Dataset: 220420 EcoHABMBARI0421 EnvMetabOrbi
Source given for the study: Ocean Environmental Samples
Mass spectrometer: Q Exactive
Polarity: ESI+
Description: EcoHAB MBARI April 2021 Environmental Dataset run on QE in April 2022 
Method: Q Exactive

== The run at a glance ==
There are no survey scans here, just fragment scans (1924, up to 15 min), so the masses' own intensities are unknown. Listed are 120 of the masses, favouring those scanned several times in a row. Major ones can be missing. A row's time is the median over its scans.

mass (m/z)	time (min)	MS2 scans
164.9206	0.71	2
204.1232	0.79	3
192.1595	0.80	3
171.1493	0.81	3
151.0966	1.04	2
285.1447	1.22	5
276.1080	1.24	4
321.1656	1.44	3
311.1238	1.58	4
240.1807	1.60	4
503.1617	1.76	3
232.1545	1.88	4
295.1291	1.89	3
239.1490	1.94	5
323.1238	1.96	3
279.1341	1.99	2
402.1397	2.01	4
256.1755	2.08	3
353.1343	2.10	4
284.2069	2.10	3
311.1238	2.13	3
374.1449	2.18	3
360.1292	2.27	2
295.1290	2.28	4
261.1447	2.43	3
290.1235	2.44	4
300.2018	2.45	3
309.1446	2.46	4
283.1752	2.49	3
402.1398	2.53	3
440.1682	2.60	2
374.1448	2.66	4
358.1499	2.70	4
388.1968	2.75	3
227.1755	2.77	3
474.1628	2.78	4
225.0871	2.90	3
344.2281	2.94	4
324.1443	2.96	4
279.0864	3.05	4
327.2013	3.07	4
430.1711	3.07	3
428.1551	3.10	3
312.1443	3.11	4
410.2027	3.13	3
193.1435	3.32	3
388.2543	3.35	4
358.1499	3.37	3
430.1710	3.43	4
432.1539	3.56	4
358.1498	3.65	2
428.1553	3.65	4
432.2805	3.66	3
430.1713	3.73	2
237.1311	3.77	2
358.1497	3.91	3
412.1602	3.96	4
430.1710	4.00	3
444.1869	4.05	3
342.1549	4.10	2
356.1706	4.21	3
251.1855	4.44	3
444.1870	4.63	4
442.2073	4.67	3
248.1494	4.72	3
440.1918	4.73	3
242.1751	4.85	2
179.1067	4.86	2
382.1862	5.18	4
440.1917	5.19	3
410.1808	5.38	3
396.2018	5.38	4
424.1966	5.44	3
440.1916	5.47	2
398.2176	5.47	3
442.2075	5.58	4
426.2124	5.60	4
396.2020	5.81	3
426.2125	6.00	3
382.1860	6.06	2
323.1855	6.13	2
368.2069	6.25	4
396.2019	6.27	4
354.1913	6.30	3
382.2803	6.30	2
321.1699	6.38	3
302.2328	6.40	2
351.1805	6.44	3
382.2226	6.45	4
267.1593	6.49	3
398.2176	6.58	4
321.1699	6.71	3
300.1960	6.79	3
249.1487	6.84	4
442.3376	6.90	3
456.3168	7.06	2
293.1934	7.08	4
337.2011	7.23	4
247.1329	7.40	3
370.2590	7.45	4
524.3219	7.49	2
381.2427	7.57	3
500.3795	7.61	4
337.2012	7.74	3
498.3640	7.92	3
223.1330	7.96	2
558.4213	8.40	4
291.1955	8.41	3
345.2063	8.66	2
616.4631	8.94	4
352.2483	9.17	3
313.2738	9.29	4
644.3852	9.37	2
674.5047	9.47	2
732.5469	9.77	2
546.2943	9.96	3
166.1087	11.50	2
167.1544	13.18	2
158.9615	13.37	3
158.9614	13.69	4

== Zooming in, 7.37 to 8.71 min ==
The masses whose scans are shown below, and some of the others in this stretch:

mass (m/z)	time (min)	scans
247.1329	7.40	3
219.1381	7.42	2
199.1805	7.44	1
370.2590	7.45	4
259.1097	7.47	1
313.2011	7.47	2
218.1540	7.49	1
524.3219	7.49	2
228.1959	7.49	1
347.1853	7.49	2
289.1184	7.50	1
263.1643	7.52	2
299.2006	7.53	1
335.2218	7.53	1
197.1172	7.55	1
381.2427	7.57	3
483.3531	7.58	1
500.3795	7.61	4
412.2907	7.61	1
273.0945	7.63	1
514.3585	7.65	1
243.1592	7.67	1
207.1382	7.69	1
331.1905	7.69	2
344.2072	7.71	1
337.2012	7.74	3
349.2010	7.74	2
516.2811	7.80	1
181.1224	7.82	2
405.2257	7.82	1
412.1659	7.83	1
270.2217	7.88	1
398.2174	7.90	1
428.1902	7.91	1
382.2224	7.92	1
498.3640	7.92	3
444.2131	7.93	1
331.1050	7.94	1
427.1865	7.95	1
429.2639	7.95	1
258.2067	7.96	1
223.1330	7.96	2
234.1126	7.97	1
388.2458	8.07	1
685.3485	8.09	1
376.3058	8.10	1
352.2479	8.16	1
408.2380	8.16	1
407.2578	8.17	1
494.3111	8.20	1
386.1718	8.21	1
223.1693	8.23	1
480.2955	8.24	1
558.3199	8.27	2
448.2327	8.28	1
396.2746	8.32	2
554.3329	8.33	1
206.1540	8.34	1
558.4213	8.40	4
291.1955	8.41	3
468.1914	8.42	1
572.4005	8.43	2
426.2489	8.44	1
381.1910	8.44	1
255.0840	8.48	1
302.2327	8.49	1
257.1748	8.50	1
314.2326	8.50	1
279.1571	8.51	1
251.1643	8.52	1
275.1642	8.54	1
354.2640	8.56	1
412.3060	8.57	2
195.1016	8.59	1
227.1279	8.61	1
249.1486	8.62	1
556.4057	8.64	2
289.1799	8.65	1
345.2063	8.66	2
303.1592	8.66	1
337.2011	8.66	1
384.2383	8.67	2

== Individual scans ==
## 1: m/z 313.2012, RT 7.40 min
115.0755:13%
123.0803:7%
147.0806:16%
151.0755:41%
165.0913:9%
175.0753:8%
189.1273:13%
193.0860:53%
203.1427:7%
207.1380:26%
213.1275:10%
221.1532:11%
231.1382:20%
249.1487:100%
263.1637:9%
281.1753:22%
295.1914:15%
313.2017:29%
Composition C17H29O5+; not identified further. Confidence 0.93.
Assigned peaks:
m/z 115.0755 C6H11O2+
m/z 123.0803 C8H11O+
m/z 147.0806 C10H11O+
m/z 151.0755 C9H11O2+
m/z 165.0913 C10H13O2+
m/z 203.1427 C14H19O+
m/z 207.1380 C13H19O2+
m/z 213.1275 C15H17O+
m/z 221.1532 C14H21O2+ (C3H8O3 lost)
m/z 231.1382 C15H19O2+
m/z 249.1487 C15H21O3+
m/z 263.1637 C16H23O3+
m/z 281.1753 C16H25O4+ (CH4O lost)
m/z 295.1914 C17H27O4+ (H2O lost)
m/z 313.2017 C17H29O5+ (precursor)

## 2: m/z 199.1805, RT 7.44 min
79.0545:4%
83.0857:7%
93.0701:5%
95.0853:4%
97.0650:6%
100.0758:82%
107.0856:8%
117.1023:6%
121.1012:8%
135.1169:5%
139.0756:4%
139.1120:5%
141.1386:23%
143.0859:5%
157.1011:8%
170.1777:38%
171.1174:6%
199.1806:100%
Likely formula C11H22N2O ([M+H]+, ion C11H23N2O+). Confidence 0.94.
Assigned peaks:
m/z 79.0545 C6H7+
m/z 83.0857 C6H11+
m/z 93.0701 C7H9+
m/z 95.0853 C7H11+
m/z 97.0650 C6H9O+
m/z 100.0758 C5H10NO+ (C6H13N lost)
m/z 107.0856 C8H11+
m/z 117.1023 C5H13N2O+ (C6H10 lost)
m/z 121.1012 C9H13+
m/z 135.1169 C10H15+
m/z 139.1120 C9H15O+ (C2H8N2 lost)
m/z 141.1386 C8H17N2+ (C3H6O lost)
m/z 199.1806 C11H23N2O+ (precursor)

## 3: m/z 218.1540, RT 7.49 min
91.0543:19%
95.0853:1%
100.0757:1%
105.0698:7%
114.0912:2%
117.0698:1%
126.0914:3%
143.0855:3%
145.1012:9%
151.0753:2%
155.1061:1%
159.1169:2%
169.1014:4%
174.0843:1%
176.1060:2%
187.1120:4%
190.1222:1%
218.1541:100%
Composition C14H20NO+; not identified further. Confidence 1.00.
Assigned peaks:
m/z 91.0543 C7H7+
m/z 95.0853 C7H11+
m/z 100.0757 C5H10NO+
m/z 105.0698 C8H9+
m/z 114.0912 C6H12NO+
m/z 117.0698 C9H9+
m/z 126.0914 C7H12NO+ (C7H8 lost)
m/z 143.0855 C11H11+ (C3H9NO lost)
m/z 145.1012 C11H13+ (C3H7NO lost)
m/z 159.1169 C12H15+ (C2H5NO lost)
m/z 169.1014 C13H13+
m/z 187.1120 C13H15O+ (CH5N lost)
m/z 190.1222 C12H16NO+ (C2H4 lost)
m/z 218.1541 C14H20NO+ (precursor)

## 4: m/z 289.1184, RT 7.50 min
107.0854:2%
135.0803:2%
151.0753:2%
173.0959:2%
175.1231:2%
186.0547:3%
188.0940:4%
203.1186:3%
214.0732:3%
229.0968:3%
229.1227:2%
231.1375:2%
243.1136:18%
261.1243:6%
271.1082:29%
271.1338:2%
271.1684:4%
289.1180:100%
Likely formula C15H16N2O4 ([M+H]+, ion C15H17N2O4+). Confidence 0.95.
Assigned peaks:
m/z 107.0854 C8H11+
m/z 135.0803 C9H11O+
m/z 151.0753 C9H11O2+
m/z 173.0959 C12H13O+
m/z 175.1231 C11H15N2+
m/z 186.0547 C11H8NO2+
m/z 188.0940 C11H12N2O+•
m/z 203.1186 C12H15N2O+ (C3H2O3 lost)
m/z 214.0732 C12H10N2O2+•
m/z 229.0968 C13H13N2O2+ (C2H4O2 lost)
m/z 243.1136 C14H15N2O2+ (CH2O2 lost)
m/z 261.1243 C14H17N2O3+ (CO lost)
m/z 271.1082 C15H15N2O3+ (H2O lost)
m/z 289.1180 C15H17N2O4+ (precursor)

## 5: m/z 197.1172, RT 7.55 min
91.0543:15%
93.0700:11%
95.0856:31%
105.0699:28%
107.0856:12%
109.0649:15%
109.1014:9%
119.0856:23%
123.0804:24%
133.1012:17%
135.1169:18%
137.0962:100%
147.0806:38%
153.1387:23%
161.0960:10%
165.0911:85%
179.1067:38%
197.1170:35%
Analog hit: Methyl jasmonate | CCC=CCC1C(=O)CCC1CC(=O)OC | [M+H]+ | delta -28.0313 | -C2H4. That gives C11H16O3 ([M+H]+). The formula is firmer than the structure.
Assigned peaks:
m/z 91.0543 C7H7+
m/z 93.0700 C7H9+
m/z 95.0856 C7H11+
m/z 105.0699 C8H9+ (C3H8O3 lost)
m/z 107.0856 C8H11+ (C3H6O3 lost)
m/z 109.0649 C7H9O+ (C4H8O2 lost)
m/z 109.1014 C8H13+ (C3H4O3 lost)
m/z 119.0856 C9H11+ (C2H6O3 lost)
m/z 123.0804 C8H11O+ (C3H6O2 lost)
m/z 133.1012 C10H13+ (CH2O2 + H2O lost)
m/z 137.0962 C9H13O+ (C2H4O2 lost)
m/z 147.0806 C10H11O+
m/z 161.0960 C11H13O+ (2 H2O lost)
m/z 165.0911 C10H13O2+ (CH4O lost)
m/z 179.1067 C11H15O2+ (H2O lost)
m/z 197.1170 C11H17O3+ (precursor)

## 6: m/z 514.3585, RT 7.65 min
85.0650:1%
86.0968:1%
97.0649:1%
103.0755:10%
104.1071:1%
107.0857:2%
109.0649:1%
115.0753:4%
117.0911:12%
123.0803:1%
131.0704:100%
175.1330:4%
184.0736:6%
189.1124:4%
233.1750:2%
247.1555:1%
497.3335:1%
Likely formula C24H48O10 ([M+NH4]+, ion C24H52NO10+). Confidence 0.98.
Assigned peaks:
m/z 103.0755 C5H11O2+
m/z 117.0911 C6H13O2+
m/z 131.0704 C6H11O3+
m/z 175.1330 C9H19O3+
Candidates for C24H48O10 [M+NH4]+, with the chance of each:
CC(O)COC(C)COC(C)COC(C)COC(C)COC(C)COC(C)COC(C)C(=O)O (in silico), p=0.13
CC(O)COC(C)COC(C)COC(C)COC(C)COC(C)COC(C)COCCC(=O)O, p=0.10
CC(O)COC(C)COC(C)COC(C)C(=O)OC(C)COC(C)COC(C)COC(C)CO, p=0.04
none of these, p=0.73

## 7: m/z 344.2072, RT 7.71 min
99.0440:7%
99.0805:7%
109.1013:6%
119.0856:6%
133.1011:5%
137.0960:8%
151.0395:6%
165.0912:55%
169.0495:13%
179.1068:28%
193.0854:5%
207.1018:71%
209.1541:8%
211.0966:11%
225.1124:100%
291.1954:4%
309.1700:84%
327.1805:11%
Likely formula C17H26O6 ([M+NH4]+, ion C17H30NO6+). Confidence 0.99.
Assigned peaks:
m/z 99.0440 C5H7O2+
m/z 99.0805 C6H11O+
m/z 109.1013 C8H13+
m/z 119.0856 C9H11+
m/z 133.1011 C10H13+
m/z 137.0960 C9H13O+
m/z 151.0395 C8H7O3+
m/z 165.0912 C10H13O2+
m/z 169.0495 C8H9O4+
m/z 179.1068 C11H15O2+
m/z 209.1541 C13H21O2+
m/z 211.0966 C11H15O4+
m/z 225.1124 C12H17O4+
m/z 309.1700 C17H25O5+ (H2O + NH3 lost)
m/z 327.1805 C17H27O6+ (NH3 lost)

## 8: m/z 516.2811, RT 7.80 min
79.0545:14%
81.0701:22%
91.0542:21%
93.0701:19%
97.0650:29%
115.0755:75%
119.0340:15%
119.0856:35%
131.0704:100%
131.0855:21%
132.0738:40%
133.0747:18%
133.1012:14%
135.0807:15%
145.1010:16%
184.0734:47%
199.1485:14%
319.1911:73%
Tentative formulas, best first: C25H42NO10+ 0.49; C26H46NO5S2+ 0.16. By mass alone: 145.1010 C11H13+, 135.0807 C9H11O+, 133.1012 C10H13+, 131.0855 C10H11+, 131.0704 C6H11O3+, 119.0856 C9H11+, 119.0340 C4H7O4+, 115.0755 C6H11O2+, 97.0650 C6H9O+, 93.0701 C7H9+, 91.0542 C7H7+, 81.0701 C6H9+, 79.0545 C6H7+. Often a marker: 91.0542 (benzyl or tropylium); isomers are possible.

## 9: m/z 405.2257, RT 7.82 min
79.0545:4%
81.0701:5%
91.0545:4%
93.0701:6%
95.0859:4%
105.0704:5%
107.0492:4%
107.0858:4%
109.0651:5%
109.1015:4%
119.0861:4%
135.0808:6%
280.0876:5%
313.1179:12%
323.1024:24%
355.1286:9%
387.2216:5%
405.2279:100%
By mass alone: 135.0808 C9H11O+, 109.1015 C8H13+, 109.0651 C7H9O+, 107.0858 C8H11+, 107.0492 C7H7O+, 105.0704 C8H9+, 95.0859 C7H11+, 93.0701 C7H9+, 91.0545 C7H7+, 81.0701 C6H9+, 79.0545 C6H7+. Often a marker: 91.0545 (benzyl or tropylium); isomers are possible.

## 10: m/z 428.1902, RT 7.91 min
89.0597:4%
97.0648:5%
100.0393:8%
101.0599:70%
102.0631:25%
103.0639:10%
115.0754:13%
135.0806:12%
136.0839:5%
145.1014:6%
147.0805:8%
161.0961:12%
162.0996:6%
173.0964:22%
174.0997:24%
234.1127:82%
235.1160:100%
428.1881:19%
Best ion formula, uncertain: C23H27N2O6+. What was isolated is the M+1 isotope of that ion. Confidence 0.56.

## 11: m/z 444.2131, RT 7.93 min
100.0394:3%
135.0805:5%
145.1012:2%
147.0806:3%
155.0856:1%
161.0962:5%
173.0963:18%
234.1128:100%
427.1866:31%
Composition C23H30N3O6+; not identified further. Confidence 1.00.
Assigned peaks:
m/z 135.0805 C9H11O+
m/z 161.0962 C11H13O+
m/z 173.0963 C12H13O+
m/z 234.1128 C13H16NO3+
m/z 427.1866 C23H27N2O6+ (NH3 lost)

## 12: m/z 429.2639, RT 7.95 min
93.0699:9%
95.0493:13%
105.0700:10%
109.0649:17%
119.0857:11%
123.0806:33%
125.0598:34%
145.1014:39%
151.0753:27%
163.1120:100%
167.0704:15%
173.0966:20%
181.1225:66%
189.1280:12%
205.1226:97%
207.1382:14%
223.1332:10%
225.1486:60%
Best ion formula, uncertain: C26H37O5+. Confidence 0.65.
Assigned peaks:
m/z 93.0699 C7H9+
m/z 95.0493 C6H7O+
m/z 105.0700 C8H9+
m/z 109.0649 C7H9O+
m/z 119.0857 C9H11+
m/z 123.0806 C8H11O+
m/z 125.0598 C7H9O2+
m/z 145.1014 C11H13+
m/z 151.0753 C9H11O2+
m/z 163.1120 C11H15O+
m/z 167.0704 C9H11O3+
m/z 173.0966 C12H13O+
m/z 181.1225 C11H17O2+
m/z 189.1280 C13H17O+
m/z 205.1226 C13H17O2+
m/z 207.1382 C13H19O2+
m/z 223.1332 C13H19O3+
m/z 225.1486 C13H21O3+

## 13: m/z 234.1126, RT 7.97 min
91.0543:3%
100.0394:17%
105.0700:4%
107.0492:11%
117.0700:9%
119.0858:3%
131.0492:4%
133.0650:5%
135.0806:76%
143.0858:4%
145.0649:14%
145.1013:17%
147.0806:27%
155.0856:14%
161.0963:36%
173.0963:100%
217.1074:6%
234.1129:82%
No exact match. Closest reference: Metaxalone, Cc1cc(C)cc(OCC2CNC(=O)O2)c1 ([M+H]+ 222.1125), shifted by +12.0000 (+C). Formula C13H15NO3, [M+H]+. The formula is firmer than the structure.
Assigned peaks:
m/z 91.0543 C7H7+
m/z 100.0394 C4H6NO2+
m/z 105.0700 C8H9+
m/z 107.0492 C7H7O+
m/z 117.0700 C9H9+
m/z 119.0858 C9H11+
m/z 131.0492 C9H7O+
m/z 135.0806 C9H11O+ (C4H5NO2 lost)
m/z 143.0858 C11H11+ (C2H5NO3 lost)
m/z 145.0649 C10H9O+ (C3H7NO2 lost)
m/z 145.1013 C11H13+ (C2H3NO3 lost)
m/z 147.0806 C10H11O+ (C3H5NO2 lost)
m/z 155.0856 C12H11+ (CH5NO3 lost)
m/z 161.0963 C11H13O+ (C2H3NO2 lost)
m/z 173.0963 C12H13O+ (CH3NO2 lost)
m/z 234.1129 C13H16NO3+ (precursor)

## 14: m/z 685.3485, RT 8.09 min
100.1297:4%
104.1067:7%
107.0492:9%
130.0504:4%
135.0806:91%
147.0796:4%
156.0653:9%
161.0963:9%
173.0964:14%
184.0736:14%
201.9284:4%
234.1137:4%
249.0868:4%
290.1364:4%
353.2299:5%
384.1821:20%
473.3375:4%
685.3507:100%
Likely formula C40H48N2O8 ([M+H]+, ion C40H49N2O8+). Confidence 0.85. Class: Benzene and substituted derivatives.
Assigned peaks:
m/z 104.1067 C5H14NO+
m/z 107.0492 C7H7O+
m/z 130.0504 C5H8NO3+
m/z 135.0806 C9H11O+
m/z 147.0796 C10H11O+
m/z 156.0653 C7H10NO3+
m/z 161.0963 C11H13O+
m/z 173.0964 C12H13O+
m/z 249.0868 C12H13N2O4+
m/z 685.3507 C40H49N2O8+ (precursor)
Candidates for C40H48N2O8 [M+H]+, with the chance of each:
CC(C)(c1ccc(O)cc1)c1ccc(OCC(O)CNC(=O)CCC(=O)NCC(O)COc2ccc(C(C)(C)c3ccc(O)cc3)cc2)cc1 (in silico), p=0.22
none of these, p=0.78

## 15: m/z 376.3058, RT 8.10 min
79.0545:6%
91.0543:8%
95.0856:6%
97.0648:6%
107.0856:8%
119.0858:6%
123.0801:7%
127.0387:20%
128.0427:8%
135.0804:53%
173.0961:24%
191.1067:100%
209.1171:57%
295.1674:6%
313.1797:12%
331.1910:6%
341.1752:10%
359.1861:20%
Tentative formulas, best first: C20H42NO5+ 0.35. By mass alone: 135.0804 C9H11O+, 127.0387 C6H7O3+, 123.0801 C8H11O+, 119.0858 C9H11+, 107.0856 C8H11+, 97.0648 C6H9O+, 95.0856 C7H11+, 91.0543 C7H7+, 79.0545 C6H7+.

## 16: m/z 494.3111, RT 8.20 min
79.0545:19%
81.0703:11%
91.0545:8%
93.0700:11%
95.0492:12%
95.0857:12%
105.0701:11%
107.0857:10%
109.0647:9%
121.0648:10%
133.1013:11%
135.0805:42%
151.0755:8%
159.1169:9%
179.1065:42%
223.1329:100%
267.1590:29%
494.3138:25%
Best ion formula, uncertain: C27H44NO7+. Confidence 0.79.
Assigned peaks:
m/z 79.0545 C6H7+
m/z 81.0703 C6H9+
m/z 91.0545 C7H7+
m/z 93.0700 C7H9+
m/z 95.0492 C6H7O+
m/z 95.0857 C7H11+
m/z 105.0701 C8H9+
m/z 107.0857 C8H11+
m/z 109.0647 C7H9O+
m/z 121.0648 C8H9O+
m/z 133.1013 C10H13+
m/z 135.0805 C9H11O+
m/z 151.0755 C9H11O2+
m/z 159.1169 C12H15+
m/z 179.1065 C11H15O2+
m/z 223.1329 C13H19O3+
m/z 267.1590 C15H23O4+
m/z 494.3138 C27H44NO7+ (precursor)

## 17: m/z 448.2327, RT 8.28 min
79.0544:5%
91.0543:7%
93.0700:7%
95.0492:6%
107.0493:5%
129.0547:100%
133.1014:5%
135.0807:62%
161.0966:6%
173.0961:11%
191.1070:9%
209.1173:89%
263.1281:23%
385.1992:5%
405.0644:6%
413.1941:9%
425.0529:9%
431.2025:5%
Likely formula C24H30O7 ([M+NH4]+, ion C24H34NO7+). Confidence 0.98. Class: Benzene and substituted derivatives.
Assigned peaks:
m/z 79.0544 C6H7+
m/z 91.0543 C7H7+
m/z 93.0700 C7H9+
m/z 95.0492 C6H7O+
m/z 107.0493 C7H7O+
m/z 129.0547 C6H9O3+
m/z 133.1014 C10H13+
m/z 135.0807 C9H11O+
m/z 161.0966 C11H13O+
m/z 173.0961 C12H13O+
m/z 191.1070 C12H15O2+
m/z 209.1173 C12H17O3+
m/z 263.1281 C15H19O4+
Candidates for C24H30O7 [M+NH4]+, with the chance of each:
C=CC(=O)OCC(O)COc1ccc(C(C)(C)c2ccc(OCC(O)CO)cc2)cc1 (in silico), p=0.16
none of these, p=0.84

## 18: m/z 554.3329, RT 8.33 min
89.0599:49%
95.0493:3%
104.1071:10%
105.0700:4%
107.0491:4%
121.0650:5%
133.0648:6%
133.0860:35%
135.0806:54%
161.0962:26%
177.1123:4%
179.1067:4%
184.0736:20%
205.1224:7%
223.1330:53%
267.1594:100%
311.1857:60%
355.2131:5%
Likely formula C29H44O9 ([M+NH4]+, ion C29H48NO9+). Confidence 0.97. Class: Benzene and substituted derivatives.
Assigned peaks:
m/z 89.0599 C4H9O2+
m/z 107.0491 C7H7O+
m/z 121.0650 C8H9O+
m/z 133.0648 C9H9O+
m/z 133.0860 C6H13O3+
m/z 135.0806 C9H11O+
m/z 161.0962 C11H13O+
m/z 179.1067 C11H15O2+
m/z 205.1224 C13H17O2+
m/z 223.1330 C13H19O3+
m/z 267.1594 C15H23O4+
m/z 311.1857 C17H27O5+
Candidates for C29H44O9 [M+NH4]+, with the chance of each:
CC(C)(c1ccc(OCCOCCOCCO)cc1)c1ccc(OCCOCCOCCOCCO)cc1 (in silico), p=0.16
CC(C)(c1ccc(OCCOCCOCCO)cc1)c1ccc(OCCOCCOCCO)c(CCO)c1, p=0.06
none of these, p=0.78

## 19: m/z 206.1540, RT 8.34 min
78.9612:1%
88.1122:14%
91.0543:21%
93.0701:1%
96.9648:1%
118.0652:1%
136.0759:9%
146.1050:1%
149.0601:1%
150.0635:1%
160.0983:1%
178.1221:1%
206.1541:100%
Likely formula C13H19NO ([M+H]+, ion C13H20NO+). Confidence 0.99. Class: Benzene and substituted derivatives.
Assigned peaks:
m/z 88.1122 C5H14N+
m/z 91.0543 C7H7+
m/z 93.0701 C7H9+
m/z 118.0652 C8H8N+ (C5H12O lost)
m/z 136.0759 C8H10NO+ (C5H10 lost)
m/z 206.1541 C13H20NO+ (precursor)
Candidates for C13H19NO [M+H]+, with the chance of each:
N-pentyl-2-phenylacetamide, CCCCCNC(=O)Cc1ccccc1, p=0.09
N-(2-methylbutyl)-2-phenylacetamide, CCC(C)CNC(=O)Cc1ccccc1, p=0.07
none of these, p=0.84

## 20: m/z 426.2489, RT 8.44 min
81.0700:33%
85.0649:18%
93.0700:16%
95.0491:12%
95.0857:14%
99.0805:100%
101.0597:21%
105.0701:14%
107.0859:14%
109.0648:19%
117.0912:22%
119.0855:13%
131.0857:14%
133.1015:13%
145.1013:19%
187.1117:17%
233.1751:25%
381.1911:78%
Composition C22H36NO7+; not identified further. Confidence 0.99.
Assigned peaks:
m/z 81.0700 C6H9+
m/z 85.0649 C5H9O+
m/z 93.0700 C7H9+
m/z 95.0491 C6H7O+
m/z 95.0857 C7H11+
m/z 99.0805 C6H11O+
m/z 101.0597 C5H9O2+
m/z 105.0701 C8H9+
m/z 107.0859 C8H11+
m/z 109.0648 C7H9O+
m/z 117.0912 C6H13O2+
m/z 119.0855 C9H11+
m/z 131.0857 C10H11+
m/z 133.1015 C10H13+
m/z 145.1013 C11H13+
m/z 187.1117 C13H15O+
m/z 233.1751 C12H25O4+
m/z 381.1911 C20H29O7+ (C2H7N lost)

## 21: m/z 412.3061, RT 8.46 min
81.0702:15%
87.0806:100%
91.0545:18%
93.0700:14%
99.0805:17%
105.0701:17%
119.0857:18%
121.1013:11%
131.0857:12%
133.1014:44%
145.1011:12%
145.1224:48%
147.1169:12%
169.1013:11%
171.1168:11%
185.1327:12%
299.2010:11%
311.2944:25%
Best ion formula, uncertain: C23H42NO5+. Confidence 0.79.
Assigned peaks:
m/z 81.0702 C6H9+
m/z 87.0806 C5H11O+
m/z 91.0545 C7H7+
m/z 93.0700 C7H9+
m/z 99.0805 C6H11O+
m/z 105.0701 C8H9+
m/z 119.0857 C9H11+
m/z 121.1013 C9H13+
m/z 131.0857 C10H11+
m/z 133.1014 C10H13+
m/z 145.1011 C11H13+
m/z 145.1224 C8H17O2+
m/z 147.1169 C11H15+
m/z 169.1013 C13H13+
m/z 171.1168 C13H15+
m/z 185.1327 C14H17+
m/z 299.2010 C20H27O2+
m/z 311.2944 C20H39O2+

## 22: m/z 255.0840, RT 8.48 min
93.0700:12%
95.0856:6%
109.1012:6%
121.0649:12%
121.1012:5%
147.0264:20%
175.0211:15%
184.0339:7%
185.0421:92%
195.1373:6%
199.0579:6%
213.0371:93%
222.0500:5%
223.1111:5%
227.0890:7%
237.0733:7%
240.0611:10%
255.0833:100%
Composition C16H15OS+; not identified further. Confidence 1.00.
Assigned peaks:
m/z 93.0700 C7H9+
m/z 121.0649 C8H9O+
m/z 147.0264 C9H7S+
m/z 175.0211 C10H7OS+ (C6H8 lost)
m/z 185.0421 C12H9S+ (C4H6O lost)
m/z 199.0579 C13H11S+ (C3H4O lost)
m/z 213.0371 C13H9OS+ (C3H6 lost)
m/z 223.1111 C16H15O+ (S lost)
m/z 227.0890 C15H15S+ (CO lost)
m/z 237.0733 C16H13S+ (H2O lost)
m/z 240.0611 C15H12OS+•
m/z 255.0833 C16H15OS+ (precursor)

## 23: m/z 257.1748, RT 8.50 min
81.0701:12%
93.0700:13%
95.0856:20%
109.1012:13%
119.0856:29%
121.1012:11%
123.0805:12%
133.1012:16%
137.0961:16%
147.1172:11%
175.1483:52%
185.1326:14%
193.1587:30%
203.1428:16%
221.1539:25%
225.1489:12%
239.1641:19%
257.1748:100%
Composition C14H25O4+; not identified further. Confidence 1.00. Class: Fatty Acyls.
Assigned peaks:
m/z 81.0701 C6H9+
m/z 93.0700 C7H9+
m/z 95.0856 C7H11+
m/z 109.1012 C8H13+
m/z 119.0856 C9H11+
m/z 121.1012 C9H13+
m/z 123.0805 C8H11O+
m/z 133.1012 C10H13+
m/z 137.0961 C9H13O+
m/z 147.1172 C11H15+
m/z 175.1483 C13H19+
m/z 185.1326 C14H17+
m/z 193.1587 C13H21O+ (CH2O2 + H2O lost)
m/z 203.1428 C14H19O+ (3 H2O lost)
m/z 221.1539 C14H21O2+ (2 H2O lost)
m/z 225.1489 C13H21O3+ (CH4O lost)
m/z 239.1641 C14H23O3+ (H2O lost)
m/z 257.1748 C14H25O4+ (precursor)

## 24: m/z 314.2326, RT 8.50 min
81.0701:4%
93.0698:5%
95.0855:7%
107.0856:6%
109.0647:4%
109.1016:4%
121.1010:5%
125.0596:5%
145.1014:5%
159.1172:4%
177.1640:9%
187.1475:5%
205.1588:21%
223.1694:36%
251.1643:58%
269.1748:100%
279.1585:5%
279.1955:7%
Composition C17H32NO4+; not identified further. Confidence 0.96.
Assigned peaks:
m/z 81.0701 C6H9+
m/z 93.0698 C7H9+
m/z 95.0855 C7H11+
m/z 107.0856 C8H11+
m/z 121.1010 C9H13+
m/z 125.0596 C7H9O2+
m/z 145.1014 C11H13+
m/z 177.1640 C13H21+
m/z 187.1475 C14H19+
m/z 205.1588 C14H21O+
m/z 223.1694 C14H23O2+ (C3H9NO2 lost)
m/z 251.1643 C15H23O3+
m/z 269.1748 C15H25O4+ (C2H7N lost)
m/z 279.1955 C17H27O3+ (H2O + NH3 lost)

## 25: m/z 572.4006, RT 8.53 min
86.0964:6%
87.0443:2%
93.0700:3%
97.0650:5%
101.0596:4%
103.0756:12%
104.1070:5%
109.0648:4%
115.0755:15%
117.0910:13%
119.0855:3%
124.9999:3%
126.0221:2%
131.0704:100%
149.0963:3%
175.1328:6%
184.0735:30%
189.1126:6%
Likely formula C27H54O11 ([M+NH4]+, ion C27H58NO11+). Confidence 0.93. Class: Organooxygen compounds.
Assigned peaks:
m/z 97.0650 C6H9O+
m/z 101.0596 C5H9O2+
m/z 103.0756 C5H11O2+
m/z 115.0755 C6H11O2+
m/z 117.0910 C6H13O2+
m/z 131.0704 C6H11O3+
m/z 175.1328 C9H19O3+
m/z 189.1126 C9H17O4+

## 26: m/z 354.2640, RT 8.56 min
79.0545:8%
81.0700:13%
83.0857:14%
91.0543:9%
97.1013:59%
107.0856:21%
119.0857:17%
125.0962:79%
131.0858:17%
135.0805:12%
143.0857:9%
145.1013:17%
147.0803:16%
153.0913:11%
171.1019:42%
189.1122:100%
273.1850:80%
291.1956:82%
Likely formula C20H32O4 ([M+NH4]+, ion C20H36NO4+). Confidence 0.77.
Assigned peaks:
m/z 79.0545 C6H7+
m/z 81.0700 C6H9+
m/z 83.0857 C6H11+
m/z 91.0543 C7H7+
m/z 97.1013 C7H13+
m/z 107.0856 C8H11+
m/z 119.0857 C9H11+
m/z 125.0962 C8H13O+
m/z 131.0858 C10H11+
m/z 135.0805 C9H11O+
m/z 143.0857 C11H11+
m/z 145.1013 C11H13+
m/z 147.0803 C10H11O+
m/z 153.0913 C9H13O2+
m/z 171.1019 C9H15O3+
m/z 189.1122 C9H17O4+
m/z 273.1850 C18H25O2+
m/z 291.1956 C18H27O3+

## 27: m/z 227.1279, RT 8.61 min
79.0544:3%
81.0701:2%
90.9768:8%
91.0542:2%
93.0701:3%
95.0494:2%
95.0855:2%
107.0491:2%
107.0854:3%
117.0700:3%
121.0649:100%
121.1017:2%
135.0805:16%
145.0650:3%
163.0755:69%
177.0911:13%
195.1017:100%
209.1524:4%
Likely formula C12H18O4 ([M+H]+, ion C12H19O4+). Confidence 0.98.
Assigned peaks:
m/z 121.0649 C8H9O+
m/z 135.0805 C9H11O+ (C3H8O3 lost)
m/z 163.0755 C10H11O2+
m/z 177.0911 C11H13O2+
m/z 195.1017 C11H15O3+ (CH4O lost)

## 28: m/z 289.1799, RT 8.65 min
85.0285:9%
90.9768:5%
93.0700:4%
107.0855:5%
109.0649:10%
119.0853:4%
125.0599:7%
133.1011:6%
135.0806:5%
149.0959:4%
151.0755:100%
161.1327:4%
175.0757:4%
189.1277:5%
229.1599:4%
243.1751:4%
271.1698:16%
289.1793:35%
Composition C18H25O3+; not identified further. Confidence 1.00.
Assigned peaks:
m/z 85.0285 C4H5O2+
m/z 93.0700 C7H9+
m/z 107.0855 C8H11+
m/z 109.0649 C7H9O+
m/z 125.0599 C7H9O2+
m/z 133.1011 C10H13+
m/z 135.0806 C9H11O+
m/z 149.0959 C10H13O+
m/z 151.0755 C9H11O2+
m/z 175.0757 C11H11O2+
m/z 189.1277 C13H17O+
m/z 271.1698 C18H23O2+ (H2O lost)
m/z 289.1793 C18H25O3+ (precursor)

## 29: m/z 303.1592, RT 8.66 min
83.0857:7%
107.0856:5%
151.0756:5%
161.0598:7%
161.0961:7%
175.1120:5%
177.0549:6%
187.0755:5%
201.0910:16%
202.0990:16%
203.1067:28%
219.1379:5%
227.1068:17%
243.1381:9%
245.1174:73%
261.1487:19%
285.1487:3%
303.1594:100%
Composition C18H23O4+; not identified further. Confidence 1.00.
Assigned peaks:
m/z 83.0857 C6H11+
m/z 107.0856 C8H11+
m/z 151.0756 C9H11O2+
m/z 161.0598 C10H9O2+
m/z 161.0961 C11H13O+
m/z 175.1120 C12H15O+
m/z 177.0549 C10H9O3+
m/z 187.0755 C12H11O2+
m/z 201.0910 C13H13O2+
m/z 202.0990 C13H14O2+•
m/z 203.1067 C13H15O2+
m/z 219.1379 C14H19O2+ (C4H4O2 lost)
m/z 227.1068 C15H15O2+ (C3H8O2 lost)
m/z 243.1381 C16H19O2+ (C2H4O2 lost)
m/z 245.1174 C15H17O3+ (C3H6O lost)
m/z 261.1487 C16H21O3+ (C2H2O lost)
m/z 285.1487 C18H21O3+ (H2O lost)
m/z 303.1594 C18H23O4+ (precursor)

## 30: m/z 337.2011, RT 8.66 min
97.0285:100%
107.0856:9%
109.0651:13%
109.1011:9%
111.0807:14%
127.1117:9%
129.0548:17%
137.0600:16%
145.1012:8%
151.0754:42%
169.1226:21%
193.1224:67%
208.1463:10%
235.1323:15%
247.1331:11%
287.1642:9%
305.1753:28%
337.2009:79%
Composition C19H29O5+; not identified further. Confidence 0.93.
Assigned peaks:
m/z 97.0285 C5H5O2+
m/z 107.0856 C8H11+
m/z 109.0651 C7H9O+
m/z 109.1011 C8H13+
m/z 111.0807 C7H11O+
m/z 127.1117 C8H15O+
m/z 129.0548 C6H9O3+
m/z 137.0600 C8H9O2+
m/z 145.1012 C11H13+
m/z 151.0754 C9H11O2+
m/z 169.1226 C10H17O2+
m/z 193.1224 C12H17O2+
m/z 208.1463 C13H20O2+•
m/z 235.1323 C14H19O3+
m/z 247.1331 C15H19O3+ (C4H10O2 lost)
m/z 287.1642 C18H23O3+
m/z 305.1753 C18H25O4+ (CH4O lost)
m/z 337.2009 C19H29O5+ (precursor)

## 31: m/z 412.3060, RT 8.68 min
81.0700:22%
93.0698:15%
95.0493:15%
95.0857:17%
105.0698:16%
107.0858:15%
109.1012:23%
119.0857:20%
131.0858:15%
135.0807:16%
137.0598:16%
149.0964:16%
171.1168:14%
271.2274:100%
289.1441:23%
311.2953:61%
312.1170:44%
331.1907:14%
Likely formula C23H38O5 ([M+NH4]+, ion C23H42NO5+). Confidence 0.93.
Assigned peaks:
m/z 81.0700 C6H9+
m/z 93.0698 C7H9+
m/z 95.0493 C6H7O+
m/z 95.0857 C7H11+
m/z 105.0698 C8H9+
m/z 107.0858 C8H11+
m/z 109.1012 C8H13+
m/z 119.0857 C9H11+
m/z 131.0858 C10H11+
m/z 135.0807 C9H11O+
m/z 137.0598 C8H9O2+
m/z 149.0964 C10H13O+
m/z 171.1168 C13H15+
m/z 271.2274 C16H31O3+
m/z 311.2953 C20H39O2+
Candidates for C23H38O5 [M+NH4]+, with the chance of each:
Gemeprost, CCCCC(C)(C)C(O)C=CC1C(O)CC(=O)C1CCCCC=CC(=O)OC, p=0.17
Butaprost (free acid), CCCC1(C(O)CC=CC2C(O)CC(=O)C2CCCCCCC(=O)O)CCC1, p=0.03
none of these, p=0.80

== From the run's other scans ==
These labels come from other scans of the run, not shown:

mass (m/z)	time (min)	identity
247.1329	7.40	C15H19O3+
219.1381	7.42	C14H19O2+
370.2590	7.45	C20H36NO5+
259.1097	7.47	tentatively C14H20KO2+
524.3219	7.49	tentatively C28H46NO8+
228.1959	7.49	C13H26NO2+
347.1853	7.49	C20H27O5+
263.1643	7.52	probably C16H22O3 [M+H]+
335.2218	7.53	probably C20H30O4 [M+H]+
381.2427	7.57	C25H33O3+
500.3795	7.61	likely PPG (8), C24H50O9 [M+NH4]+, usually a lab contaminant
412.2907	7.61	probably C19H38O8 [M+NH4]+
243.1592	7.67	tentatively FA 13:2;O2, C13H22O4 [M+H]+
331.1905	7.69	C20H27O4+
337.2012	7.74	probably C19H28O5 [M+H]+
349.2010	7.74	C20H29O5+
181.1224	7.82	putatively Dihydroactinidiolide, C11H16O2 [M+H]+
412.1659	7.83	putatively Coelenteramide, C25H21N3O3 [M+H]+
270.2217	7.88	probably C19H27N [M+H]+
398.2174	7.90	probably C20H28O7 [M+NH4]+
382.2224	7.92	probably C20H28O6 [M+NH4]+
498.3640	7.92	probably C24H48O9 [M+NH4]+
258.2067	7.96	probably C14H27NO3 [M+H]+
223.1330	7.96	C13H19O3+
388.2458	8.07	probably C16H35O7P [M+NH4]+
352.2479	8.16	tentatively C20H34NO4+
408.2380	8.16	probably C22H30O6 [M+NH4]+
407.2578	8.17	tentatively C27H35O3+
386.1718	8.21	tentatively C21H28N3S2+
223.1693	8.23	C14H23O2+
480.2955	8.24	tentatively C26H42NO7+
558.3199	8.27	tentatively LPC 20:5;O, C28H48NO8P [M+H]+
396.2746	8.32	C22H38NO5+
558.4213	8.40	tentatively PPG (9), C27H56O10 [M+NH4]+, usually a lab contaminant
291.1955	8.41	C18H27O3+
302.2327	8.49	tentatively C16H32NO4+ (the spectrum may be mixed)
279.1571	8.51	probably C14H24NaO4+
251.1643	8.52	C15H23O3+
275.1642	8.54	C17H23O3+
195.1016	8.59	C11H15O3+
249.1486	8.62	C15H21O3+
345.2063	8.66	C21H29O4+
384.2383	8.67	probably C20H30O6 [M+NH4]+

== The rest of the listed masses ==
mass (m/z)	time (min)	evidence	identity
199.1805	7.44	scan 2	probably C11H22N2O [M+H]+
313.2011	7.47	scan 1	C17H29O5+
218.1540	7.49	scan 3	C14H20NO+
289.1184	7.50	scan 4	probably C15H16N2O4 [M+H]+
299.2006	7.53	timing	probably [M+H-2H2O]+ of the molecule that gives 335.2218 (C20H30O4)
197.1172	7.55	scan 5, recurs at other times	probably C11H16O3 [M+H]+ (perhaps background, or a peak's tail)
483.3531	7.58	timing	probably [M+H]+ of the molecule that gives 500.3795 (likely PPG (8)), usually a lab contaminant
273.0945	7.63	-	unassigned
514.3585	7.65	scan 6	probably C24H48O10 [M+NH4]+
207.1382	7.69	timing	probably [M+H-2H2O]+ of the molecule that gives 243.1592 (tentatively FA 13:2;O2)
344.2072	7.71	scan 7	probably C17H26O6 [M+NH4]+
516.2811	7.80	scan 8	unassigned
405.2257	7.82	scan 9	unassigned
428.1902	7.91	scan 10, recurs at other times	perhaps an isotope peak of C23H27N2O6+ (perhaps background, or a peak's tail)
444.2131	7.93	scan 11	C23H30N3O6+
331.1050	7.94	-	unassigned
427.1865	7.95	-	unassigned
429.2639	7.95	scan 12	tentatively C26H37O5+
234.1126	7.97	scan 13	probably C13H15NO3 [M+H]+
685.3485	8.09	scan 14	probably C40H48N2O8 [M+H]+
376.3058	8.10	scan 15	unassigned
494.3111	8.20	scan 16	tentatively C27H44NO7+
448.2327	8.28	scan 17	probably C24H30O7 [M+NH4]+
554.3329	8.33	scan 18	probably C29H44O9 [M+NH4]+, in a PEG-type series, so probably a contaminant
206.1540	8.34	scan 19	probably C13H19NO [M+H]+
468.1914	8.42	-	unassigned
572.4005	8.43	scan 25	probably C27H54O11 [M+NH4]+
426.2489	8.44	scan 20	C22H36NO7+
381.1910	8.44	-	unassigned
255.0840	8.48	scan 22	C16H15OS+
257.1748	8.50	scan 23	C14H25O4+
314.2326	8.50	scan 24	C17H32NO4+
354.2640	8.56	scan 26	probably C20H32O4 [M+NH4]+
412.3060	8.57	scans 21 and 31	probably C23H38O5 [M+NH4]+
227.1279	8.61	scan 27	probably C12H18O4 [M+H]+
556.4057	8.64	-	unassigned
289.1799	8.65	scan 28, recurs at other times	C18H25O3+ (perhaps background, or a peak's tail)
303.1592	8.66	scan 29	C18H23O4+
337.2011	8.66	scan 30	C19H29O5+

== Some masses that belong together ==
- At 7.53 min, 2 masses probably come from one molecule, C20H30O4: 335.2218 [M+H]+ and 299.2006 [M+H-2H2O]+.
- At 7.61 min, 2 masses probably come from one molecule, likely PPG (8) (C24H50O9), usually a lab contaminant: 500.3795 [M+NH4]+ and 483.3531 [M+H]+.
- At 7.67 min, 2 masses probably come from one molecule, tentatively FA 13:2;O2 (C13H22O4): 243.1592 [M+H]+ and 207.1382 [M+H-2H2O]+.